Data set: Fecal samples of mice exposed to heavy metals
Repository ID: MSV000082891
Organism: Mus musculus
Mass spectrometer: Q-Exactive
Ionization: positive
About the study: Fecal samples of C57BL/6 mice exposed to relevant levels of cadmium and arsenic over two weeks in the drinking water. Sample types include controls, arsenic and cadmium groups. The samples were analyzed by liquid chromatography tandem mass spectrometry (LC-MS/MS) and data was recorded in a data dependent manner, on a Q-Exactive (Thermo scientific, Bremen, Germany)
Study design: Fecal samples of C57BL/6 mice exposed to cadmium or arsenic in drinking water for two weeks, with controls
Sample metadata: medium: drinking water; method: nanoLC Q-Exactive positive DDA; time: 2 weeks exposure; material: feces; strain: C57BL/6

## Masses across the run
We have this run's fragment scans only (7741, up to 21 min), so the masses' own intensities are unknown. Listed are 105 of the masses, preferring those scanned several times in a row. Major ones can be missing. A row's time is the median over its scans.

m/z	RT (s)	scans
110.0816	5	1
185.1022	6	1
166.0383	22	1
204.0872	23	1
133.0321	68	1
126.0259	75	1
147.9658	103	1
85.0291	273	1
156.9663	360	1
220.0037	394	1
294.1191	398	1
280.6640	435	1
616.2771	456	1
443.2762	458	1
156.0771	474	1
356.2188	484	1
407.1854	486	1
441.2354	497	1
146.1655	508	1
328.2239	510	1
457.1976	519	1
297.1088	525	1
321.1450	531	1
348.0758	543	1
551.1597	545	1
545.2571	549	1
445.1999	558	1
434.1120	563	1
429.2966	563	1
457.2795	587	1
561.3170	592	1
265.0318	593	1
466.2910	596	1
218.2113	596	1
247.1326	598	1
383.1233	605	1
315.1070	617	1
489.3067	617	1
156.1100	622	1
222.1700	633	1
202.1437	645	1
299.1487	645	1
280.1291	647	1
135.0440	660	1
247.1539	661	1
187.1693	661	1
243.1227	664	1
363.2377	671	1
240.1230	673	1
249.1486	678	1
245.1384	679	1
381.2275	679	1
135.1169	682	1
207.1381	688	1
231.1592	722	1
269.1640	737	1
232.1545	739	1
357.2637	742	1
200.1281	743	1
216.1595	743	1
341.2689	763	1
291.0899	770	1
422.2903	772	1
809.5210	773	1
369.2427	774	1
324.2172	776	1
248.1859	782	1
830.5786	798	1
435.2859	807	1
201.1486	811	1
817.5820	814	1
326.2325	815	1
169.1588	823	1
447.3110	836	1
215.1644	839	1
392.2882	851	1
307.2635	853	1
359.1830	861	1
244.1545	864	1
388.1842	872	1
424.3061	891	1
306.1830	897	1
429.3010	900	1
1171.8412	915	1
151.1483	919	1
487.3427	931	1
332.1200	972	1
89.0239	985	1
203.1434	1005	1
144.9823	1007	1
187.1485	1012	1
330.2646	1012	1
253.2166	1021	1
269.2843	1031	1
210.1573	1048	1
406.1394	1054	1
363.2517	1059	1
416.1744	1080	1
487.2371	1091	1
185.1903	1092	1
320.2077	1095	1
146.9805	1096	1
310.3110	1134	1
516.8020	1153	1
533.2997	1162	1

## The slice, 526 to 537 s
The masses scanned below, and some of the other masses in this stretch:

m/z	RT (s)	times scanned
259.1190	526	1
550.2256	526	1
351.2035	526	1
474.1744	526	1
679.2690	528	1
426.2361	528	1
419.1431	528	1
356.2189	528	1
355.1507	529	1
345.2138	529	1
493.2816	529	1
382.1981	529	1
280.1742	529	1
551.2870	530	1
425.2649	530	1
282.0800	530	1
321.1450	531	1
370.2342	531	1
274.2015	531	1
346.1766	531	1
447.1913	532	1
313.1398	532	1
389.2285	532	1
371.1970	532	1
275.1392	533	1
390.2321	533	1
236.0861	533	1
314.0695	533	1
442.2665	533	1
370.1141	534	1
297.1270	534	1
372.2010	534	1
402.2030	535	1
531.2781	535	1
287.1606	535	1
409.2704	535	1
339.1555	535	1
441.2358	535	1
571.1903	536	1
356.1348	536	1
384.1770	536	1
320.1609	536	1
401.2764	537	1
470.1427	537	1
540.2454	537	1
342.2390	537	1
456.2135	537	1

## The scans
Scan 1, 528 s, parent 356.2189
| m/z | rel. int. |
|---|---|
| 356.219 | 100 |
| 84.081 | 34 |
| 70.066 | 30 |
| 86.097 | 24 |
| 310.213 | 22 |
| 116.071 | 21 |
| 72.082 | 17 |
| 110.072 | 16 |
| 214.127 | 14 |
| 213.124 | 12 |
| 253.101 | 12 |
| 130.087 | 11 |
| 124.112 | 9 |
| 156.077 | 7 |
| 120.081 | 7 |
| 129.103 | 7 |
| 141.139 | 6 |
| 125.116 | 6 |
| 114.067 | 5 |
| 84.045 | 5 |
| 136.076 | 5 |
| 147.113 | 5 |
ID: Tentative composition C17H30N3O5+.
Peaks: 356.219 C17H30N3O5+ (precursor); 310.213 C16H28N3O3+ (CH2O2 lost); 213.124 C10H17N2O3+; 156.077 C6H10N3O2+; 147.113 C6H15N2O2+; 141.139 C8H17N2+; 136.076 C8H10NO+; 130.087 C6H12NO2+; 129.103 C6H13N2O+; 124.112 C8H14N+; 120.081 C8H10N+; 116.071 C5H10NO2+; 114.067 C4H8N3O+; 110.072 C5H8N3+; 86.097 C5H12N+; 84.081 C5H10N+; 84.045 C4H6NO+; 72.082 C4H10N+; 70.066 C4H8N+

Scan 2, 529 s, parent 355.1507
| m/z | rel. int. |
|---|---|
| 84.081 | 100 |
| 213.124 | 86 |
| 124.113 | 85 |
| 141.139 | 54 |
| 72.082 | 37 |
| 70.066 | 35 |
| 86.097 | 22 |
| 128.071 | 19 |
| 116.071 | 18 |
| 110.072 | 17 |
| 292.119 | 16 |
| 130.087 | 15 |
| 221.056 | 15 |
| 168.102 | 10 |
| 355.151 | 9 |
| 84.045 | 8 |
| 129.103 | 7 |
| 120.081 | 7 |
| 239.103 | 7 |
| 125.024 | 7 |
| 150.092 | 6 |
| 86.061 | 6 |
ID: Tentative composition C16H23N2O7+. Another ion of the same compound would help confirm this.
Peaks: 355.151 C16H23N2O7+ (precursor); 292.119 C15H18NO5+ (CH5NO2 lost); 239.103 C11H15N2O4+; 221.056 C10H9N2O4+; 213.124 C10H17N2O3+; 168.102 C9H14NO2+; 150.092 C9H12NO+; 141.139 C8H17N2+; 130.087 C6H12NO2+; 129.103 C6H13N2O+; 128.071 C6H10NO2+; 125.024 C6H5O3+; 124.113 C8H14N+; 120.081 C8H10N+; 116.071 C5H10NO2+; 86.097 C5H12N+; 86.061 C4H8NO+; 84.081 C5H10N+; 84.045 C4H6NO+; 72.082 C4H10N+; 70.066 C4H8N+

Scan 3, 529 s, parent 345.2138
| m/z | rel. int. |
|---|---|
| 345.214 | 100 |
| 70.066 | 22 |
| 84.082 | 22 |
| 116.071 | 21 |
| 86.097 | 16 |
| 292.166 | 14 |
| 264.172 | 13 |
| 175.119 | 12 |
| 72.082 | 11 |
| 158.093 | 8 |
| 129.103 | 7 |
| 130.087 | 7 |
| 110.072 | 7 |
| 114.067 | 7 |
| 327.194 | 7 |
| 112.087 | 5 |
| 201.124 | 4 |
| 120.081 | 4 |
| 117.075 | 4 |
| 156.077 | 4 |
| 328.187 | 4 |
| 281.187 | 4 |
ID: Likely formula C15H28N4O5 ([M+H]+, ion C15H29N4O5+). This scan alone may not settle the call.
Peaks: 345.214 C15H29N4O5+ (precursor); 328.187 C15H26N3O5+ (NH3 lost); 292.166 C15H22N3O3+ (2 H2O + NH3 lost); 264.172 C14H22N3O2+; 201.124 C9H17N2O3+; 175.119 C6H15N4O2+; 158.093 C6H12N3O2+; 156.077 C6H10N3O2+; 130.087 C6H12NO2+; 129.103 C6H13N2O+; 120.081 C8H10N+; 116.071 C5H10NO2+; 114.067 C4H8N3O+; 112.087 C5H10N3+; 110.072 C5H8N3+; 86.097 C5H12N+; 84.082 C5H10N+; 72.082 C4H10N+; 70.066 C4H8N+

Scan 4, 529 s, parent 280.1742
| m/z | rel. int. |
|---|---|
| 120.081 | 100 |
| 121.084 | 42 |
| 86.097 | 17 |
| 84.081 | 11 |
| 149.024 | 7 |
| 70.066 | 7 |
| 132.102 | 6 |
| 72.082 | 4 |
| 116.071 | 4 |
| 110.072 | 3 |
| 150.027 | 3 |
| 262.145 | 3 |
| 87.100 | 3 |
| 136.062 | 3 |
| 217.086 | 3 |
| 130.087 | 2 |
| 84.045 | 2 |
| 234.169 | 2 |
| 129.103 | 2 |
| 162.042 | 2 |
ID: Fragments with one fitting formula: 120.081 C8H10N+, 86.097 C5H12N+, 84.081 C5H10N+, 70.066 C4H8N+. Often a marker: 120.081 (phenylalanine immonium), 86.097 (leucine or isoleucine immonium); isomers are possible.

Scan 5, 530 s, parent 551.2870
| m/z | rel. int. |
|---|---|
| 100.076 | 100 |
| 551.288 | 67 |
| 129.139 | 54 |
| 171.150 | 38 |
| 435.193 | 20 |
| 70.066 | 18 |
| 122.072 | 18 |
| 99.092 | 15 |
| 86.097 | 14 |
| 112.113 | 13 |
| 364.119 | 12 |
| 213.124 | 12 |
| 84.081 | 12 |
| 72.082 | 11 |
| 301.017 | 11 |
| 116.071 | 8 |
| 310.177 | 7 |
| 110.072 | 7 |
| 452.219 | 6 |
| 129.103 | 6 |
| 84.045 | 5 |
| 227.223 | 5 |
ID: Ranked ion formulas (unconfirmed): C30H39N4O6+, score 0.52. The first would be C30H38N4O6 as [M+H]+. Under C30H39N4O6+: assigned ions: 452.219 C25H30N3O5+, 435.193 C25H27N2O5+, 364.119 C21H18NO5+, 310.177 C15H24N3O4+, 227.223 C12H27N4+, 213.124 C10H17N2O3+, 171.150 C9H19N2O+, 129.139 C7H17N2+, 129.103 C6H13N2O+, 122.072 C6H8N3+, 116.071 C5H10NO2+, 112.113 C7H14N+, 110.072 C5H8N3+, 100.076 C5H10NO+, 99.092 C5H11N2+, 86.097 C5H12N+, 84.081 C5H10N+, 84.045 C4H6NO+, 72.082 C4H10N+, 70.066 C4H8N+.

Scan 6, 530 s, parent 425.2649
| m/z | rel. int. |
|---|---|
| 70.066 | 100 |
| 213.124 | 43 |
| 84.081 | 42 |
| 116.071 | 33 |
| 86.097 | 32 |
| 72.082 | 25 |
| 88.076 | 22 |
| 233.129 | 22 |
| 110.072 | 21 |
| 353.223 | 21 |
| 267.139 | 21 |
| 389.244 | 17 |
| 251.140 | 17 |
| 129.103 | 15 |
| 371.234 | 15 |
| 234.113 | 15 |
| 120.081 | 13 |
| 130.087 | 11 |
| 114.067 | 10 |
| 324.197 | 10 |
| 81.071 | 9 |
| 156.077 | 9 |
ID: Likely formula C22H36N2O6 ([M+H]+, ion C22H37N2O6+).
Peaks: 389.244 C22H33N2O4+ (2 H2O lost); 371.234 C22H31N2O3+ (3 H2O lost); 353.223 C22H29N2O2+; 324.197 C21H26NO2+; 251.140 C13H19N2O3+; 234.113 C13H16NO3+; 233.129 C13H17N2O2+; 213.124 C10H17N2O3+; 130.087 C6H12NO2+; 129.103 C6H13N2O+; 120.081 C8H10N+; 116.071 C5H10NO2+; 88.076 C4H10NO+; 86.097 C5H12N+; 84.081 C5H10N+; 81.071 C6H9+; 72.082 C4H10N+; 70.066 C4H8N+

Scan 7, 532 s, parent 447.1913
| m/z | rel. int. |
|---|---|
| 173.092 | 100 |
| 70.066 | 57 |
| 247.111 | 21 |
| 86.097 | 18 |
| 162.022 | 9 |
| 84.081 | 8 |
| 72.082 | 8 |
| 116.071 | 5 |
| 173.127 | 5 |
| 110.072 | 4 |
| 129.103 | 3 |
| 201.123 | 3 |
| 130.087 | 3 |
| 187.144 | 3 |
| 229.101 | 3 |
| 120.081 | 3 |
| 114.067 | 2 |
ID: Tentative composition C18H31N4O7S+.
Peaks: 247.111 C10H19N2O3S+; 173.092 C7H13N2O3+; 162.022 C5H8NO3S+; 116.071 C5H10NO2+; 86.097 C5H12N+; 84.081 C5H10N+; 72.082 C4H10N+; 70.066 C4H8N+

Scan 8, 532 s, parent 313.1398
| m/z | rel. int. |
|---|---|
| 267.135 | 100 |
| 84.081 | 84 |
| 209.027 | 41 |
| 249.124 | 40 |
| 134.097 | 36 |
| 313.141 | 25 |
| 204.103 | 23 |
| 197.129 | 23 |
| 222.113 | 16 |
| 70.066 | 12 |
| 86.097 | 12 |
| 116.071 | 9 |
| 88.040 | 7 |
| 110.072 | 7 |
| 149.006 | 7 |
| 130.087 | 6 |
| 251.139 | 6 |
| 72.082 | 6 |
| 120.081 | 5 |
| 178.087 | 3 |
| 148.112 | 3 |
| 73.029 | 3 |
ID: Tentative composition C14H21N2O6+.
Peaks: 313.141 C14H21N2O6+ (precursor); 267.135 C13H19N2O4+ (CH2O2 lost); 251.139 C13H19N2O3+ (CH2O3 lost); 249.124 C13H17N2O3+ (CH2O2 + H2O lost); 222.113 C12H16NO3+ (C2H5NO3 lost); 204.103 C12H14NO2+; 197.129 C10H17N2O2+; 134.097 C9H12N+; 130.087 C6H12NO2+; 120.081 C8H10N+; 116.071 C5H10NO2+; 88.040 C3H6NO2+; 86.097 C5H12N+; 84.081 C5H10N+; 72.082 C4H10N+; 70.066 C4H8N+
Chance of each structure for C14H17NO6 [M+NH4]+: 2-[[(1R)-1-carboxy-2-phenylethyl]amino]pentanedioic acid, O=C(O)CCC(NC(Cc1ccccc1)C(=O)O)C(=O)O 12%; something else 88%

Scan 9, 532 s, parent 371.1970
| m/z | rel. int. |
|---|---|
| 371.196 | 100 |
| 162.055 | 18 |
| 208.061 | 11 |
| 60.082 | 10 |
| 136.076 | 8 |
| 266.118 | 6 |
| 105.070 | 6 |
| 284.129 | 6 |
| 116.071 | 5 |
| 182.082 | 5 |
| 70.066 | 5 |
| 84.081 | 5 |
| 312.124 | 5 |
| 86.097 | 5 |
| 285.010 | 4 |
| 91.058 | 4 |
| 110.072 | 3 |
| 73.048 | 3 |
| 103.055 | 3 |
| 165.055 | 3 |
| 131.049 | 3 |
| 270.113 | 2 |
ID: Likely formula C21H27N2O4 ([M]+, ion C21H27N2O4+).
Peaks: 371.196 C21H27N2O4+ (precursor); 312.124 C18H18NO4+ (C3H9N lost); 284.129 C17H18NO3+ (C4H9NO lost); 270.113 C16H16NO3+; 266.118 C17H16NO2+; 208.061 C10H10NO4+; 182.082 C9H12NO3+; 165.055 C9H9O3+; 162.055 C9H8NO2+; 136.076 C8H10NO+; 131.049 C9H7O+; 116.071 C5H10NO2+; 105.070 C8H9+; 103.055 C8H7+; 86.097 C5H12N+; 84.081 C5H10N+; 70.066 C4H8N+; 60.082 C3H10N+
Chance of each structure for C21H27N2O4 [M]+: C[N+](C)(C)C(Cc1ccccc1)C(=O)NC(Cc1ccc(O)cc1)C(=O)O (in silico) 21%; something else 79%

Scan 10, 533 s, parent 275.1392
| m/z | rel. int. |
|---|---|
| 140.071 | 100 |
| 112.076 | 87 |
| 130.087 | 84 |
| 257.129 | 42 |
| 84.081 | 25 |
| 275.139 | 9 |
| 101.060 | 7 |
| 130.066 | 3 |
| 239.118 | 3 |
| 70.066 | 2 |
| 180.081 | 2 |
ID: Likely formula C15H18N2O3 ([M+H]+, ion C15H19N2O3+).
Peaks: 275.139 C15H19N2O3+ (precursor); 257.129 C15H17N2O2+ (H2O lost); 140.071 C7H10NO2+; 130.087 C6H12NO2+; 112.076 C6H10NO+; 101.060 C5H9O2+; 84.081 C5H10N+
Chance of each structure for C15H18N2O3 [M+H]+: O=C(O)CCCCNCC(=O)c1c[nH]c2ccccc12 (in silico) 10%; something else 90%

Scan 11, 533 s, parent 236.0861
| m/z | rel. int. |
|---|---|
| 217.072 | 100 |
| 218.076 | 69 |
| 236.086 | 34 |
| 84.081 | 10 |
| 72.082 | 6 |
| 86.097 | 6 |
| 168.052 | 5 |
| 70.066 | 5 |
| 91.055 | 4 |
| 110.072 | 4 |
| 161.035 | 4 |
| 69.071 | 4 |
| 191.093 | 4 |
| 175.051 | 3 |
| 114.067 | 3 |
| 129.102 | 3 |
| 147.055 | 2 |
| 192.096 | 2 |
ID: Likely formula C10H10N4O3 ([M+H]+, ion C10H11N4O3+). The selected precursor is its M+1 isotope peak.

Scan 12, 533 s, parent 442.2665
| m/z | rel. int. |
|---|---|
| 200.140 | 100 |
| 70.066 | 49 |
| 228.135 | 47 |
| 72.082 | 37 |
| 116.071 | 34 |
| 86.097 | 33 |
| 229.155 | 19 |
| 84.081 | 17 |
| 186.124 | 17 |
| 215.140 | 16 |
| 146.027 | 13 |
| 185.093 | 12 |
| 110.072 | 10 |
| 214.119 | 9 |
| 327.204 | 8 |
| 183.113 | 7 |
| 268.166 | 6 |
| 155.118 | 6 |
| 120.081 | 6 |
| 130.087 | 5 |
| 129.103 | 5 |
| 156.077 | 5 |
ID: Likely formula C20H35N5O6 ([M+H]+, ion C20H36N5O6+).
Peaks: 327.204 C15H27N4O4+; 268.166 C13H22N3O3+; 229.155 C11H21N2O3+; 228.135 C10H18N3O3+; 215.140 C10H19N2O3+; 214.119 C9H16N3O3+; 200.140 C9H18N3O2+; 186.124 C8H16N3O2+; 185.093 C8H13N2O3+; 183.113 C9H15N2O2+; 156.077 C6H10N3O2+; 155.118 C8H15N2O+; 130.087 C6H12NO2+; 129.103 C6H13N2O+; 120.081 C8H10N+; 116.071 C5H10NO2+; 110.072 C5H8N3+; 86.097 C5H12N+; 84.081 C5H10N+; 72.082 C4H10N+; 70.066 C4H8N+

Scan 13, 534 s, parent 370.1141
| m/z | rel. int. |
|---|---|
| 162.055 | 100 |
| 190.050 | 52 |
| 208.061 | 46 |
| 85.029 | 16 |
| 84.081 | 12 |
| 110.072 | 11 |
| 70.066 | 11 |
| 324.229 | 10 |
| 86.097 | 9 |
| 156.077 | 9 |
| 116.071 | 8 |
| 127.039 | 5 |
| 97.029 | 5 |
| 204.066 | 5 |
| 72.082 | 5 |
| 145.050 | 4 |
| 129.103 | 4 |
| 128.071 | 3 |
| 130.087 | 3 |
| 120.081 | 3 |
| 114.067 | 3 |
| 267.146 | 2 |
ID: Likely formula C16H19NO9 ([M+H]+, ion C16H20NO9+).
Peaks: 208.061 C10H10NO4+; 204.066 C11H10NO3+; 190.050 C10H8NO3+; 162.055 C9H8NO2+; 145.050 C6H9O4+; 127.039 C6H7O3+; 116.071 C5H10NO2+; 97.029 C5H5O2+; 86.097 C5H12N+; 85.029 C4H5O2+; 84.081 C5H10N+; 72.082 C4H10N+; 70.066 C4H8N+
Chance of each structure for C16H19NO9 [M+H]+: 7-hydroxy-2-oxindole-3-acetic acid beta-glucoside, O=C(O)CC1C(=O)Nc2c(OC3OC(CO)C(O)C(O)C3O)cccc21 19%; something else 81%

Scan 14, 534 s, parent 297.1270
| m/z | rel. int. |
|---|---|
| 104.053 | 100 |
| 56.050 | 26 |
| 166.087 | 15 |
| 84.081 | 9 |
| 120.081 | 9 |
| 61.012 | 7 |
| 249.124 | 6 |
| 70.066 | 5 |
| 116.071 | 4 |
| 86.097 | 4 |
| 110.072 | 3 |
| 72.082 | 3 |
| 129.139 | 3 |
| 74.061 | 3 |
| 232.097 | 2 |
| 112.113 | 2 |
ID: C14H20N2O3S, seen as [M+H]+. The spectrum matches H-Met-Phe-OH, CSCCC(N)C(=O)NC(Cc1ccccc1)C(=O)O (MSI level 2).
Peaks: 249.124 C13H17N2O3+ (CH4S lost); 232.097 C13H14NO3+; 166.087 C9H12NO2+ from *NC(Cc1ccccc1)C(=O)O; 120.081 C8H10N+ phenylalanine immonium; 116.071 C5H10NO2+; 104.053 C4H10NS+ from *C(N)CCSC; 86.097 C5H12N+; 84.081 C5H10N+; 74.061 C3H8NO+; 72.082 C4H10N+; 70.066 C4H8N+; 61.012 C2H5S+; 56.050 C3H6N+

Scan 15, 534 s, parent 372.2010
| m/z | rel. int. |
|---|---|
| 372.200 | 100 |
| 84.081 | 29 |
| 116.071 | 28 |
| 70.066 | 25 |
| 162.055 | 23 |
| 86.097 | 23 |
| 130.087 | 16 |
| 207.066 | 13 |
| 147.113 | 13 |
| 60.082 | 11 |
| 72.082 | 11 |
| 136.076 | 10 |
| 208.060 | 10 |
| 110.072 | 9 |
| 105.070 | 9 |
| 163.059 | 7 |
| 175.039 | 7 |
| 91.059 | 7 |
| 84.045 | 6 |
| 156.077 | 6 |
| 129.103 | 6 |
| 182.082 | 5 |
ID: Fragments with one fitting formula: 156.077 C6H10N3O2+, 147.113 C6H15N2O2+, 116.071 C5H10NO2+, 105.070 C8H9+, 86.097 C5H12N+, 84.081 C5H10N+, 84.045 C4H6NO+, 72.082 C4H10N+, 70.066 C4H8N+, 60.082 C3H10N+. Often a marker: 86.097 (leucine or isoleucine immonium), 84.081 (lysine or pipecolate immonium), 84.045 (glutamate or glutamine fragment); isomers are possible.

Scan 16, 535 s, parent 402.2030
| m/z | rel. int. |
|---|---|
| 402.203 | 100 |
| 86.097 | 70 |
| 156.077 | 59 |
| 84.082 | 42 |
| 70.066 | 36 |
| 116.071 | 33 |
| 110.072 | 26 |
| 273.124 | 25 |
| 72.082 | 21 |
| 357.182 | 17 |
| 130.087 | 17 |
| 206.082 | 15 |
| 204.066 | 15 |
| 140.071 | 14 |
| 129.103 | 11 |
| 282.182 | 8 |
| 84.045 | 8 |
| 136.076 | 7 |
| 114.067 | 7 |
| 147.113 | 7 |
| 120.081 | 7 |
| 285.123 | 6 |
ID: Mass differences fit CH3NO to 357.182. Fragments with one fitting formula: 156.077 C6H10N3O2+, 147.113 C6H15N2O2+, 120.081 C8H10N+, 116.071 C5H10NO2+, 86.097 C5H12N+, 84.082 C5H10N+, 84.045 C4H6NO+, 72.082 C4H10N+, 70.066 C4H8N+. Often a marker: 86.097 (leucine or isoleucine immonium), 84.082 (lysine or pipecolate immonium), 70.066 (proline immonium); isomers are possible. Ranked ion formulas (unconfirmed): C21H28N3O5+, score 0.49.

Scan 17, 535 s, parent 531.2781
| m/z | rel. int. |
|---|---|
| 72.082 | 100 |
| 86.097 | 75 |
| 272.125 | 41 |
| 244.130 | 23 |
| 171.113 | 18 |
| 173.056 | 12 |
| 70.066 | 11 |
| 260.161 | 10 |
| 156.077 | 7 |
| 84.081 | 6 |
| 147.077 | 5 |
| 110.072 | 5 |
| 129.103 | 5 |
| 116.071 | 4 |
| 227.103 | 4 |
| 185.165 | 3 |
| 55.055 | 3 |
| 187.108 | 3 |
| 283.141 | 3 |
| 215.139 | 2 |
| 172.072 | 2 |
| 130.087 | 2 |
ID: Composition C22H39N6O9+; not identified further.
Peaks: 272.125 C11H18N3O5+; 260.161 C11H22N3O4+; 244.130 C10H18N3O4+; 227.103 C10H15N2O4+; 173.056 C6H9N2O4+; 171.113 C8H15N2O2+; 156.077 C6H10N3O2+; 147.077 C5H11N2O3+; 129.103 C6H13N2O+; 116.071 C5H10NO2+; 110.072 C5H8N3+; 86.097 C5H12N+; 84.081 C5H10N+; 72.082 C4H10N+; 70.066 C4H8N+

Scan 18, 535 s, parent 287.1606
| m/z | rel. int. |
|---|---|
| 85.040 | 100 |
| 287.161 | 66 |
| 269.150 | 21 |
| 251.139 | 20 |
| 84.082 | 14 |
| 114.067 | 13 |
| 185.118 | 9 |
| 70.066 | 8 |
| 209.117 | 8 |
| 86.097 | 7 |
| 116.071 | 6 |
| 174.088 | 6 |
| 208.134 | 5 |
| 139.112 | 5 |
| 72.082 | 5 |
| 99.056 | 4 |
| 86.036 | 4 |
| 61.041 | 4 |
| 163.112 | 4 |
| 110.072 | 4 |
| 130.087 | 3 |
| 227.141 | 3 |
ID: Tentative composition C13H23N2O5+. This scan alone may not settle the call.
Peaks: 287.161 C13H23N2O5+ (precursor); 269.150 C13H21N2O4+ (H2O lost); 251.139 C13H19N2O3+ (2 H2O lost); 208.134 C12H18NO2+ (CH5NO3 lost); 185.118 C10H17O3+; 139.112 C9H15O+; 116.071 C5H10NO2+; 99.056 C4H7N2O+; 86.097 C5H12N+; 85.040 C3H5N2O+; 84.082 C5H10N+; 72.082 C4H10N+; 70.066 C4H8N+

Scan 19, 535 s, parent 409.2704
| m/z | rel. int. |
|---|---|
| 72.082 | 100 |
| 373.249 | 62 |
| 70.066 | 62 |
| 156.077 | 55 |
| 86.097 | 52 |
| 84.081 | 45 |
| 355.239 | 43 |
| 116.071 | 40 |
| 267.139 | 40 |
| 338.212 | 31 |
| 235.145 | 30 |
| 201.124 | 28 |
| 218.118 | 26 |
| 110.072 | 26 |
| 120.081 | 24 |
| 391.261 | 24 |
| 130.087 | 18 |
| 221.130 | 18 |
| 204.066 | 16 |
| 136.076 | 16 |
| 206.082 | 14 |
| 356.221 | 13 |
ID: Likely formula C22H36N2O5 ([M+H]+, ion C22H37N2O5+).
Peaks: 391.261 C22H35N2O4+ (H2O lost); 373.249 C22H33N2O3+ (2 H2O lost); 356.221 C22H30NO3+ (2 H2O + NH3 lost); 355.239 C22H31N2O2+ (3 H2O lost); 338.212 C22H28NO2+; 235.145 C13H19N2O2+; 221.130 C12H17N2O2+; 218.118 C13H16NO2+; 206.082 C11H12NO3+; 204.066 C11H10NO3+; 201.124 C9H17N2O3+; 136.076 C8H10NO+; 130.087 C6H12NO2+; 120.081 C8H10N+; 116.071 C5H10NO2+; 86.097 C5H12N+; 84.081 C5H10N+; 72.082 C4H10N+; 70.066 C4H8N+

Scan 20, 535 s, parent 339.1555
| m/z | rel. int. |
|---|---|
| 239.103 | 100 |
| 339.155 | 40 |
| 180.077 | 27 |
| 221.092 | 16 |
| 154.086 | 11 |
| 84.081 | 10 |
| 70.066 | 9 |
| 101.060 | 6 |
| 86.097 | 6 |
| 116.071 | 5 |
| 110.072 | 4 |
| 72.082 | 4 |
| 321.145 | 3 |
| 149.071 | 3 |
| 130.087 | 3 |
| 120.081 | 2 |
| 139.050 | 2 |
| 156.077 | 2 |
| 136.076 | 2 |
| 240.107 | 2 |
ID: Tentative composition C16H23N2O6+. Another ion of the same compound would help confirm this.
Peaks: 339.155 C16H23N2O6+ (precursor); 239.103 C11H15N2O4+; 221.092 C11H13N2O3+; 154.086 C8H12NO2+; 116.071 C5H10NO2+; 101.060 C5H9O2+; 86.097 C5H12N+; 84.081 C5H10N+; 70.066 C4H8N+

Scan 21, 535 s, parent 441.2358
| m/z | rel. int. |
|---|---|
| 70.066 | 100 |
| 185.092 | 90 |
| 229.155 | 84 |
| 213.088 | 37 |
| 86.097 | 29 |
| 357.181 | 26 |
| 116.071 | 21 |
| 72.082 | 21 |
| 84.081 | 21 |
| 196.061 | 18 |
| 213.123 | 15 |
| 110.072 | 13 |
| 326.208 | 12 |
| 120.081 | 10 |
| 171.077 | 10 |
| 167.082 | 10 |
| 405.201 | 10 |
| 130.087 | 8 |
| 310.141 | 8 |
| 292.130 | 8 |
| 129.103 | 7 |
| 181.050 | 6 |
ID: Likely formula C20H32N4O7 ([M+H]+, ion C20H33N4O7+). Likely class: Polypeptides.
Peaks: 326.208 C16H28N3O4+; 310.141 C14H20N3O5+; 292.130 C14H18N3O4+; 229.155 C11H21N2O3+; 213.123 C10H17N2O3+; 213.088 C9H13N2O4+; 196.061 C9H10NO4+; 185.092 C8H13N2O3+; 181.050 C9H9O4+; 171.077 C7H11N2O3+; 167.082 C8H11N2O2+; 130.087 C6H12NO2+; 129.103 C6H13N2O+; 120.081 C8H10N+; 116.071 C5H10NO2+; 110.072 C5H8N3+; 86.097 C5H12N+; 84.081 C5H10N+; 72.082 C4H10N+; 70.066 C4H8N+

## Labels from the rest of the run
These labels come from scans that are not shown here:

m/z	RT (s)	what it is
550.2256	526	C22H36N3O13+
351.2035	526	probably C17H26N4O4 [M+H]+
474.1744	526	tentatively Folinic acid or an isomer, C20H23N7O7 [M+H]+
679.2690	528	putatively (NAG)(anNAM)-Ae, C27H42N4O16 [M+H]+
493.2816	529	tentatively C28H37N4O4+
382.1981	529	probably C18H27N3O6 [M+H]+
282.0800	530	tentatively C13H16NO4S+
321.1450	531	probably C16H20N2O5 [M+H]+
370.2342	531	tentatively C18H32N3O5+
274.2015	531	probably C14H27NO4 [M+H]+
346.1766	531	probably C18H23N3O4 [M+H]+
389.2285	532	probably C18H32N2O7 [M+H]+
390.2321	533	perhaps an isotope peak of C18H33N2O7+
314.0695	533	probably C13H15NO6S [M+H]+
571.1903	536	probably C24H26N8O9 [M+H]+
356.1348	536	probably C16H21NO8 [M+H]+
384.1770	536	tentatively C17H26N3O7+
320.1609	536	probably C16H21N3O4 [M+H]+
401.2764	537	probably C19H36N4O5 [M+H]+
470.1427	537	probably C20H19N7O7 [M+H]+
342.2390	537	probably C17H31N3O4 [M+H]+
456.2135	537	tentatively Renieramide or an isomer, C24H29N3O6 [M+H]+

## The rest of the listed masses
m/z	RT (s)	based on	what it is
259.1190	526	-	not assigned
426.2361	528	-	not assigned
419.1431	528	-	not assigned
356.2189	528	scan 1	tentatively C17H30N3O5+
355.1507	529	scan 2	tentatively C16H23N2O7+
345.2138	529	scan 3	probably C15H28N4O5 [M+H]+
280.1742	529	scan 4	not assigned
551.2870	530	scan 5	not assigned
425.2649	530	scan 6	probably C22H36N2O6 [M+H]+
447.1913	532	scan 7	tentatively C18H31N4O7S+
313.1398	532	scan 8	tentatively C14H21N2O6+
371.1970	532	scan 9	probably C21H27N2O4 [M]+
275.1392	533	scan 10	probably C15H18N2O3 [M+H]+
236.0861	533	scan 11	perhaps an isotope peak of C10H11N4O3+
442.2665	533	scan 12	probably C20H35N5O6 [M+H]+
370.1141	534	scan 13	probably C16H19NO9 [M+H]+
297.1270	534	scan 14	putatively H-Met-Phe-OH, C14H20N2O3S [M+H]+
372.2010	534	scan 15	not assigned
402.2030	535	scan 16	not assigned
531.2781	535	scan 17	C22H39N6O9+
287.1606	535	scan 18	tentatively C13H23N2O5+
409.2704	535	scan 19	probably C22H36N2O5 [M+H]+
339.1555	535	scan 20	tentatively C16H23N2O6+
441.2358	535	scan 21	probably C20H32N4O7 [M+H]+
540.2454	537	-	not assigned